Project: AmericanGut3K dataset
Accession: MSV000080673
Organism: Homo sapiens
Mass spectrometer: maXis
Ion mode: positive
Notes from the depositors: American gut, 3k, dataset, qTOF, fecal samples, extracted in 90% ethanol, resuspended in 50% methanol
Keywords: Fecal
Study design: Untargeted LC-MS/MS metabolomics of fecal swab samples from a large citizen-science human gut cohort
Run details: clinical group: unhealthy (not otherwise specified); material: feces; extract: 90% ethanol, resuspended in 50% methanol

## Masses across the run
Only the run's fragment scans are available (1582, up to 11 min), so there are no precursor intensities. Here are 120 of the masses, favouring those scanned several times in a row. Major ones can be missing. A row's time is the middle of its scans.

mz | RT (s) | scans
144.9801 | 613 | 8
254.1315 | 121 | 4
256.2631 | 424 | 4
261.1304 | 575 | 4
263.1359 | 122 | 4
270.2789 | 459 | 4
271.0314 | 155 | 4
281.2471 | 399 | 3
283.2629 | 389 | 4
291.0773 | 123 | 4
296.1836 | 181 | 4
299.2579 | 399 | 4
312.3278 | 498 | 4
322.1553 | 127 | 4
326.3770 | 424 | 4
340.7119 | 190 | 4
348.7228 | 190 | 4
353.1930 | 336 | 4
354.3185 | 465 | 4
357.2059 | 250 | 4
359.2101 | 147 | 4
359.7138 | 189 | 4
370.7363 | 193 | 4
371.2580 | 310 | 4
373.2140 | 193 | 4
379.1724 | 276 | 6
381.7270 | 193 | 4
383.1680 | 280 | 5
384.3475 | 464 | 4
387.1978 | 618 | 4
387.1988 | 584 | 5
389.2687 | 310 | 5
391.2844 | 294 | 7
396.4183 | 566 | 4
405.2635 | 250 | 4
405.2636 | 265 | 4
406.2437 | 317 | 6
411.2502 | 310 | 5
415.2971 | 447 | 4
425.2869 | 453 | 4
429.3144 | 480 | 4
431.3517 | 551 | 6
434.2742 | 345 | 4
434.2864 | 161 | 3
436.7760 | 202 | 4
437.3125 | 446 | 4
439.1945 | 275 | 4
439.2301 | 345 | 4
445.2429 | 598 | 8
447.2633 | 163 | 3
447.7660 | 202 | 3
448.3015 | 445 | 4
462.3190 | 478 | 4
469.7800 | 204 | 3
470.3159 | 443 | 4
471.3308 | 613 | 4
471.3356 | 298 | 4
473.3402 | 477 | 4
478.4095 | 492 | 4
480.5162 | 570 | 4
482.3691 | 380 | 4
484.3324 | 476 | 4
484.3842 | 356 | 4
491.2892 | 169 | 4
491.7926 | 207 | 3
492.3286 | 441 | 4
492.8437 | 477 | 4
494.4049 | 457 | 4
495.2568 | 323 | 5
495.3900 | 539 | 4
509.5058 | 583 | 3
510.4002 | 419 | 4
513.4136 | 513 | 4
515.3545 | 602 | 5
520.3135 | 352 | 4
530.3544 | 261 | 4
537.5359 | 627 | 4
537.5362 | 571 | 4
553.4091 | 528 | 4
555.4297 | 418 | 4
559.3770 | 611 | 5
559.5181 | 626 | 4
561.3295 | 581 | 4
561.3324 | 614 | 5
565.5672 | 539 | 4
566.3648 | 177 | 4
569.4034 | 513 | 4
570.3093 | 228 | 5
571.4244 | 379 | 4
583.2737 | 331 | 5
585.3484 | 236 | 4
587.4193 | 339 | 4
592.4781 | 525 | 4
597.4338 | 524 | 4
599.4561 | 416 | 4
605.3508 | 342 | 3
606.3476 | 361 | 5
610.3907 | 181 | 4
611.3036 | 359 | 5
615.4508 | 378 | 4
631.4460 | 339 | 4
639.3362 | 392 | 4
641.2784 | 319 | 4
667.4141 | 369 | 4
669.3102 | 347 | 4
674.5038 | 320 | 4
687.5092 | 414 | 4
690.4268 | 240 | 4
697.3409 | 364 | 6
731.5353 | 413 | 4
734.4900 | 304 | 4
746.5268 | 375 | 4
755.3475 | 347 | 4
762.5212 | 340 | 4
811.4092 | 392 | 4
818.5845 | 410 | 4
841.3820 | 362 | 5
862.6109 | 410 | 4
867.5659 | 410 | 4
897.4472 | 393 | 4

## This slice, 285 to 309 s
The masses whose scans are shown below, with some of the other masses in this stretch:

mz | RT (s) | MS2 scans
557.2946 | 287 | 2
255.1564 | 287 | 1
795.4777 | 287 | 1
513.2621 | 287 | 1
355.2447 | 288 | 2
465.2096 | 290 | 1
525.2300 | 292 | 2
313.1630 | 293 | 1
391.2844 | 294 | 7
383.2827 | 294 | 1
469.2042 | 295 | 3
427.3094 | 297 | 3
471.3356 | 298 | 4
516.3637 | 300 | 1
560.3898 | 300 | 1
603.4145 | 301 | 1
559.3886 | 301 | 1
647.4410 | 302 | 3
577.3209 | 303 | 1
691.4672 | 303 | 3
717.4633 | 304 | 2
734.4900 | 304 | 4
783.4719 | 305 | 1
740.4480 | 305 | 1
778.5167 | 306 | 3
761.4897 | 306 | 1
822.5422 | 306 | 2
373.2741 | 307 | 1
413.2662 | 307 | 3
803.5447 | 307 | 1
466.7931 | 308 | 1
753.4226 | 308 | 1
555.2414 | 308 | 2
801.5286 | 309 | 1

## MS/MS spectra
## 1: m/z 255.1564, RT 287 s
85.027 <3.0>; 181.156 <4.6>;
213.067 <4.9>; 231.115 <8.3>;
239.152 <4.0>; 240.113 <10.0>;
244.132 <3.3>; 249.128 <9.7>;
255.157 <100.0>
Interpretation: Ion formula probably C12H24NaO4+. A better scan would help confirm this.

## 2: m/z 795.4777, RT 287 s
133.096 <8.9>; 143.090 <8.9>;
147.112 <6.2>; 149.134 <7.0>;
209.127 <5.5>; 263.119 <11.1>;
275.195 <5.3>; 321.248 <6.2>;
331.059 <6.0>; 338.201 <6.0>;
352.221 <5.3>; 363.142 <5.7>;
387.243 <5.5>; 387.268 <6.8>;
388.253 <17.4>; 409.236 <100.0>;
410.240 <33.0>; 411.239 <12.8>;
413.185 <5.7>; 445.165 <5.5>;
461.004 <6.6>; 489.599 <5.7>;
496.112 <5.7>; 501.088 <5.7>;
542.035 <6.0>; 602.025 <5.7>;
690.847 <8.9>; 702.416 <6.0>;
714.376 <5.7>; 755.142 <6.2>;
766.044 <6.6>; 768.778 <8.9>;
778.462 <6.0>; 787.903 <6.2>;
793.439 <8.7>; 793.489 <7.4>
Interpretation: Ion formula probably C48H68NaO8+. A better scan would help confirm this. Confidence 0.72.
Peak formulas, by exact mass: 387.268 C28H35O+; 445.165 C27H25O6+

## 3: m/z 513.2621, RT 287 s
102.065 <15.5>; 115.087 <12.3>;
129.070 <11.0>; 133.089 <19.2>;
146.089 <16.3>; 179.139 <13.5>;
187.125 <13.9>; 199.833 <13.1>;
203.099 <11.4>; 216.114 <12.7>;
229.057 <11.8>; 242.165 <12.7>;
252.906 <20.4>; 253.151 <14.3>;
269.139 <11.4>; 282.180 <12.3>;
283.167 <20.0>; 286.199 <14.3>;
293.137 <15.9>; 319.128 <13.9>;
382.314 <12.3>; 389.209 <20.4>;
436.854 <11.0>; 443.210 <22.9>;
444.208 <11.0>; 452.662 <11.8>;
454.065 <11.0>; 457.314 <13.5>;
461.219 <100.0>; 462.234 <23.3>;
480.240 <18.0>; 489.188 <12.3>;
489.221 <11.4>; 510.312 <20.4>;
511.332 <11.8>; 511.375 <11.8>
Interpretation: Fragments with one fitting formula: 129.070 C10H9+, 115.087 C5H11N2O+.

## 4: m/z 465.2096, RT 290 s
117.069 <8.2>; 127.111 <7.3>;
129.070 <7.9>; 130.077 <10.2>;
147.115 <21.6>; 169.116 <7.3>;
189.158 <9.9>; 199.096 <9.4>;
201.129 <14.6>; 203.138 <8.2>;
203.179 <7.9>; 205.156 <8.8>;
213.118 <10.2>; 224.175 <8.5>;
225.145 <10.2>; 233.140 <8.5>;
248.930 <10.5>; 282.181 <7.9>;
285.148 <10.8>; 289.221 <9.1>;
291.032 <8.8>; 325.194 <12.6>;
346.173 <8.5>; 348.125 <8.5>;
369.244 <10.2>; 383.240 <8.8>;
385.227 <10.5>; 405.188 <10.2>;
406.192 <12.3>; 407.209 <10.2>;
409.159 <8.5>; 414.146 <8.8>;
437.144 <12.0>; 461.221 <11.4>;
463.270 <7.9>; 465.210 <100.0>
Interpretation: Ion formula probably C22H34NaO9+. A better scan would help confirm this.

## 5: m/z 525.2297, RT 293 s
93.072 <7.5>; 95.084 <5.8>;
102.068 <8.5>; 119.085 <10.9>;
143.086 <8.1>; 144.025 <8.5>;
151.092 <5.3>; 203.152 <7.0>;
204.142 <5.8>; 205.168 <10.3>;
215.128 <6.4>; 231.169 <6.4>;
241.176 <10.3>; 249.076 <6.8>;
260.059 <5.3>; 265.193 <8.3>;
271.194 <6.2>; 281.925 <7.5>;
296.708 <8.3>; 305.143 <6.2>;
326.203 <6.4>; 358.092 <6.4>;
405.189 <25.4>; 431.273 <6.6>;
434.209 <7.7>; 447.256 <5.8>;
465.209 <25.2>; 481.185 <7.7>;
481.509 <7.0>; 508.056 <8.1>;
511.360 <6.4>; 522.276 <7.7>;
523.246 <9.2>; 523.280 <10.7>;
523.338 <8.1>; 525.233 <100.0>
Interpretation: Ion formula probably C24H38NaO11+. A better scan would help confirm this.

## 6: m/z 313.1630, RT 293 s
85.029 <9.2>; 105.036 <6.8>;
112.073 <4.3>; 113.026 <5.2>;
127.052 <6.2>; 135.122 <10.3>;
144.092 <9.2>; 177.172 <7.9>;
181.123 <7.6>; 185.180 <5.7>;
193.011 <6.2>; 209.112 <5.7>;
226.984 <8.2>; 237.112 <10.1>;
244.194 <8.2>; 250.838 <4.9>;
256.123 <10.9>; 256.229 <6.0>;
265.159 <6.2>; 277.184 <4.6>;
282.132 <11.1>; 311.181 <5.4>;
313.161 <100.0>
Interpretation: Ion formula probably C14H26NaO6+. A better scan would help confirm this.

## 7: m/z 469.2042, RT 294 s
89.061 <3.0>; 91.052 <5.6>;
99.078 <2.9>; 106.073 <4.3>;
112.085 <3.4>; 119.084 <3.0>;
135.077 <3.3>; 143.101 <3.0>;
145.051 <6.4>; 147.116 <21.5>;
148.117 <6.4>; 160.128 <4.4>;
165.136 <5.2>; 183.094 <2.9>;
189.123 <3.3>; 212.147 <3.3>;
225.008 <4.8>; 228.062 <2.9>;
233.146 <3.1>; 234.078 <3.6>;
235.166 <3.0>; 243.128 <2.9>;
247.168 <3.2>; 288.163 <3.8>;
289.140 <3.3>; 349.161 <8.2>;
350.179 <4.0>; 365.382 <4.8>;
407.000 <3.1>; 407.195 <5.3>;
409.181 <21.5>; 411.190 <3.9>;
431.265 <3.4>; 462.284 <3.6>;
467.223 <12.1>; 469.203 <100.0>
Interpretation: Ion formula probably C21H34NaO10+. A better scan would help confirm this.

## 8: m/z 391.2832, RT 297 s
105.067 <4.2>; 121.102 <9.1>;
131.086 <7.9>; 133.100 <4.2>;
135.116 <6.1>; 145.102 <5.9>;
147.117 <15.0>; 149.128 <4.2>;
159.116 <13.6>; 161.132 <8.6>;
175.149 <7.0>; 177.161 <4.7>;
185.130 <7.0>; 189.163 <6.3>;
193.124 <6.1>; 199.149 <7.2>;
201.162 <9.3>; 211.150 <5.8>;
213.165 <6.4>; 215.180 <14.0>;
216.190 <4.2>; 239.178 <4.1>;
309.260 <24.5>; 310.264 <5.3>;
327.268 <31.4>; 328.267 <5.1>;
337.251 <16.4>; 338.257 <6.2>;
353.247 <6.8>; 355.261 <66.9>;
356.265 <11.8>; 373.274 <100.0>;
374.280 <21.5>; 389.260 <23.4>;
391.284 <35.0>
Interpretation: Tentatively 12-Ketolithocholic acid, CC(CCC(=O)O)C1CCC2C3CCC4CC(O)CCC4(C)C3CC(=O)C12C (C24H38O4, [M+H]+). Confidence 0.57.
Structure candidates for C24H38O4 [M+H]+, most likely first: 12-Ketolithocholic acid, CC(CCC(=O)O)C1CCC2C3CCC4CC(O)CCC4(C)C3CC(=O)C12C (0.57); CC(CCC(=O)O)C1CCC2C3CCC4CCCCC4(C)C3C(=O)C(O)C12C (0.07); 3beta-Hydroxy-11-oxo-5beta-cholan-24-oic Acid, CC(CCC(=O)O)C1CCC2C3CCC4CC(O)CCC4(C)C3C(=O)CC12C (0.04); 3a,7k-chenodeoxy-cholic-acid, CC(CCC(=O)O)C1CCC2C3C(=O)CC4CC(O)CCC4(C)C3CCC12C (0.04); 7beta-Hydroxy-12-oxo-5beta-cholan-24-oic Acid, CC(CCC(=O)O)C1CCC2C3C(O)CC4CCCCC4(C)C3CC(=O)C12C (0.04); something else (0.24)
Peak formulas, by exact mass: 121.102 C9H13+; 131.086 C10H11+; 135.116 C10H15+; 145.102 C11H13+; 147.117 C11H15+; 159.116 C12H15+; 161.132 C12H17+; 189.163 C14H21+; 199.149 C15H19+; 213.165 C16H21+; 215.180 C16H23+; 327.268 C23H35O+; 337.251 C24H33O+; 355.261 C24H35O2+; 373.274 C24H37O3+; 391.284 C24H39O4+ (precursor)

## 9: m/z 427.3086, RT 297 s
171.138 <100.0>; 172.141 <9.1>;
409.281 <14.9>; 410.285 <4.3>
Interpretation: Ranked ion formulas (unconfirmed): C25H39N4O2+ 0.14.

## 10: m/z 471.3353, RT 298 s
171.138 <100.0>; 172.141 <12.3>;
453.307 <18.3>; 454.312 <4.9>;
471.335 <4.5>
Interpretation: Ranked ion formulas (unconfirmed): C27H43N4O3+ 0.11.

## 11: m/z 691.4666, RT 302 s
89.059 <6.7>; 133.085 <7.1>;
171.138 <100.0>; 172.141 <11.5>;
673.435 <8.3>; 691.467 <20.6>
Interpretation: Tentatively CCCCCCCC(=O)OCCOCCOCCOCCOCCOCCOCCOCCOCCOCCOCCOCCO (C32H64O14, [M+NH4]+). Confidence 0.64. Likely class: Fatty Acyls. What was isolated is the M+1 isotope of that ion.

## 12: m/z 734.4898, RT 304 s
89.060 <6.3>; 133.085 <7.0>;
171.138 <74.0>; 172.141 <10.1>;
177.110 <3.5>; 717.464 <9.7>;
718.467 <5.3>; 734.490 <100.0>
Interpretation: [M+NH4]+ of C34H68O15, probably CCCCCCCC(=O)OCCOCCOCCOCCOCCOCCOCCOCCOCCOCCOCCOCCOCCO. Confidence 0.74.
Structure candidates for C34H68O15 [M+NH4]+, most likely first: CCCCCCCC(=O)OCCOCCOCCOCCOCCOCCOCCOCCOCCOCCOCCOCCOCCO (0.74); CCCCC(CC)C(=O)OCCOCCOCCOCCOCCOCCOCCOCCOCCOCCOCCOCCOCCO (0.04); something else (0.22)
Peak formulas, by exact mass: 89.060 C4H9O2+ (piece *CCOCCO); 133.085 C6H13O3+ (piece *CCOCCOCCO); 171.138 C10H19O2+ (piece *CCOC(=O)CCCCCCC); 717.464 C34H69O15+; 734.490 C34H72NO15+ (precursor)

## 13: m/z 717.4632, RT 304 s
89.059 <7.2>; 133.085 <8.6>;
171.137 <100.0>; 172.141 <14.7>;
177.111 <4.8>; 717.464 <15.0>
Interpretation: Elutes with scan 12, and together they fit one molecule, C34H68O15, as [M+NH4]+ there and [M+H]+ here. [M+H]+ of C34H68O15, probably CCCCCCCC(=O)OCCOCCOCCOCCOCCOCCOCCOCCOCCOCCOCCOCCOCCO. Confidence 0.75. Likely class: Fatty Acyls.
Structure candidates for C34H68O15 [M+H]+, most likely first: CCCCCCCC(=O)OCCOCCOCCOCCOCCOCCOCCOCCOCCOCCOCCOCCOCCO (0.75); something else (0.25)
Peak formulas, by exact mass: 89.059 C4H9O2+ (piece *CCOCCO); 133.085 C6H13O3+ (piece *CCOCCOCCO); 171.137 C10H19O2+ (piece *CCOC(=O)CCCCCCC); 717.464 C34H69O15+ (precursor)

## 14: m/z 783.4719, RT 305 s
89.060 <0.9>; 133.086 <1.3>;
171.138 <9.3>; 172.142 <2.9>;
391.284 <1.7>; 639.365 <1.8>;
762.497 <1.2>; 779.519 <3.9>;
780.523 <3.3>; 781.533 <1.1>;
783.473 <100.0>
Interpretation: Tentatively CCCCCCCC(=O)OCCOCCOCCOCCOCCOCCOCCOCCOCCOCCOCCOCCOCCOCCO (C36H72O16, [M+Na]+).

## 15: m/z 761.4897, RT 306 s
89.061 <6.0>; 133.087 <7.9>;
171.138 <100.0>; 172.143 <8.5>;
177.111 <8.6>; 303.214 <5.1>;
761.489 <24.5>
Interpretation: Comes out with scan 14, and together they fit one molecule, C36H72O16, as [M+Na]+ there and [M+H]+ here. So this ion is probably C36H73O16+.
Structure candidates for C36H72O16 [M+H]+, most likely first: CCCCC(CC)C(=O)OCCOCCOCCOCCOCCOCCOCCOCCOCCOCCOCCOCCOCCOCCO (0.09); CCCCCCCC(=O)OCCOCCOCCOCCOCCOCCOCCOCCOCCOCCOCCOCCOCCOCCO (0.06); something else (0.85)
Peak formulas, by exact mass: 171.138 C10H19O2+; 761.489 C36H73O16+ (precursor)

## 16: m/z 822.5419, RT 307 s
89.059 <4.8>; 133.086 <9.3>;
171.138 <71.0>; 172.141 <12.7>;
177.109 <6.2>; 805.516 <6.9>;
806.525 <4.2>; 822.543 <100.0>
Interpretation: [M+NH4]+ of C38H76O17, probably CCCCCCCC(=O)OCCOCCOCCOCCOCCOCCOCCOCCOCCOCCOCCOCCOCCOCCOCCO. Confidence 0.71.
Structure candidates for C38H76O17 [M+NH4]+, most likely first: CCCCCCCC(=O)OCCOCCOCCOCCOCCOCCOCCOCCOCCOCCOCCOCCOCCOCCOCCO (0.71); CCCCC(CC)C(=O)OCCOCCOCCOCCOCCOCCOCCOCCOCCOCCOCCOCCOCCOCCOCCO (0.04); something else (0.25)
Peak formulas, by exact mass: 89.059 C4H9O2+ (piece *CCOCCO); 133.086 C6H13O3+ (piece *CCOCCOCCO); 171.138 C10H19O2+ (piece *CCOC(=O)CCCCCCC); 805.516 C38H77O17+; 822.543 C38H80NO17+ (precursor)

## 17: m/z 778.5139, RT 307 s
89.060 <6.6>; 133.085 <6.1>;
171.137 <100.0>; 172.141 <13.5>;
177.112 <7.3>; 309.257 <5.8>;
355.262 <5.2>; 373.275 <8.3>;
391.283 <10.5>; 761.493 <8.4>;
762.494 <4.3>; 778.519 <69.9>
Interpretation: Comes out with scan 14, and together they fit one molecule, C36H72O16, as [M+Na]+ there and [M+NH4]+ here. Tentatively CCCCCCCC(=O)OCCOCCOCCOCCOCCOCCOCCOCCOCCOCCOCCOCCOCCOCCO (C36H72O16, [M+NH4]+). Confidence 0.69. Likely class: Fatty Acyls.
Structure candidates for C36H72O16 [M+NH4]+, most likely first: CCCCCCCC(=O)OCCOCCOCCOCCOCCOCCOCCOCCOCCOCCOCCOCCOCCOCCO (0.69); CCCCC(CC)C(=O)OCCOCCOCCOCCOCCOCCOCCOCCOCCOCCOCCOCCOCCOCCO (0.04); something else (0.27)
Peak formulas, by exact mass: 89.060 C4H9O2+; 133.085 C6H13O3+; 171.137 C10H19O2+; 309.257 C23H33+; 355.262 C24H35O2+; 373.275 C24H37O3+; 391.283 C24H39O4+; 778.519 C36H76NO16+ (precursor)

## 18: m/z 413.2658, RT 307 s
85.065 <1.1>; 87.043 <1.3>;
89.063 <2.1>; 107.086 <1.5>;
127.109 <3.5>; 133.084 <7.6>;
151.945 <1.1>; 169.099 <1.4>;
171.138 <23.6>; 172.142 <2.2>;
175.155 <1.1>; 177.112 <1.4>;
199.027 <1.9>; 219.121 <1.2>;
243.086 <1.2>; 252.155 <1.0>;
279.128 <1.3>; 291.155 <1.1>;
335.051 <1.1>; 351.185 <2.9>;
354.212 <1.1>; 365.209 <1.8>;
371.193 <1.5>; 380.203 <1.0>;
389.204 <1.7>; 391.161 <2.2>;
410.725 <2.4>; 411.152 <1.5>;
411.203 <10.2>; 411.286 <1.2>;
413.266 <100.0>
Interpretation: Ion formula probably C24H38NaO4+. A better scan would help confirm this.

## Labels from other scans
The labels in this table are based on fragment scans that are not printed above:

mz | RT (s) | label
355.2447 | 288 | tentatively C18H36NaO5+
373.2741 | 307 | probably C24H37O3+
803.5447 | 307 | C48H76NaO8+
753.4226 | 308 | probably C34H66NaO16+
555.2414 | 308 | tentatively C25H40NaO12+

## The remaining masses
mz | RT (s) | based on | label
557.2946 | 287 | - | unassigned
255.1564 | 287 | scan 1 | tentatively C12H24NaO4+
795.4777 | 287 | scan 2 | tentatively C48H68NaO8+
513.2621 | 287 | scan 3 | unassigned
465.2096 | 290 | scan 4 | tentatively C22H34NaO9+
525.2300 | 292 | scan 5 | tentatively C24H38NaO11+
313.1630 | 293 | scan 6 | tentatively C14H26NaO6+
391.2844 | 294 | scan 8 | tentatively 12-Ketolithocholic acid, C24H38O4 [M+H]+
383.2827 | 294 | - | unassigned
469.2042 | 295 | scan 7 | tentatively C21H34NaO10+
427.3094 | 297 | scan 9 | unassigned
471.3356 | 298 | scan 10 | unassigned
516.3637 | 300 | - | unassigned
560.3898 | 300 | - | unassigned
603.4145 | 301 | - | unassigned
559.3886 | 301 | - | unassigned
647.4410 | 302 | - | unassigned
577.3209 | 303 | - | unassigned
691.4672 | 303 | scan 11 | perhaps an isotope peak of C32H68NO14+
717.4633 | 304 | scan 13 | likely CCCCCCCC(=O)OCCOCCOCCOCCOCCOCCOCCOCCOCCOCCOCCOCCOCCO, C34H68O15 [M+H]+, usually a lab contaminant
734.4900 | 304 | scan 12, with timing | probably [M+NH4]+ of the molecule that gives 717.4633 (C34H68O15), usually a lab contaminant
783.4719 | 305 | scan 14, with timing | probably [M+Na]+ of the molecule that gives 778.5167 (C36H72O16), usually a lab contaminant
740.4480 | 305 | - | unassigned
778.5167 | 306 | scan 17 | tentatively CCCCCCCC(=O)OCCOCCOCCOCCOCCOCCOCCOCCOCCOCCOCCOCCOCCOCCO, C36H72O16 [M+NH4]+, usually a lab contaminant
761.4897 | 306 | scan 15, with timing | probably [M+H]+ of the molecule that gives 778.5167 (C36H72O16), usually a lab contaminant
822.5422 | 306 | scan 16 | likely CCCCCCCC(=O)OCCOCCOCCOCCOCCOCCOCCOCCOCCOCCOCCOCCOCCOCCOCCO, C38H76O17 [M+NH4]+, usually a lab contaminant
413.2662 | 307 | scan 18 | tentatively C24H38NaO4+
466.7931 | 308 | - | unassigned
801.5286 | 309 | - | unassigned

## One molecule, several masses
- At 304 s, 2 masses probably come from one molecule, likely CCCCCCCC(=O)OCCOCCOCCOCCOCCOCCOCCOCCOCCOCCOCCOCCOCCO (C34H68O15), usually a lab contaminant: 717.4633 [M+H]+ and 734.4900 [M+NH4]+.
- At 306 s, 3 masses probably come from one molecule, tentatively CCCCCCCC(=O)OCCOCCOCCOCCOCCOCCOCCOCCOCCOCCOCCOCCOCCOCCO (C36H72O16), usually a lab contaminant: 778.5167 [M+NH4]+, 761.4897 [M+H]+ and 783.4719 [M+Na]+.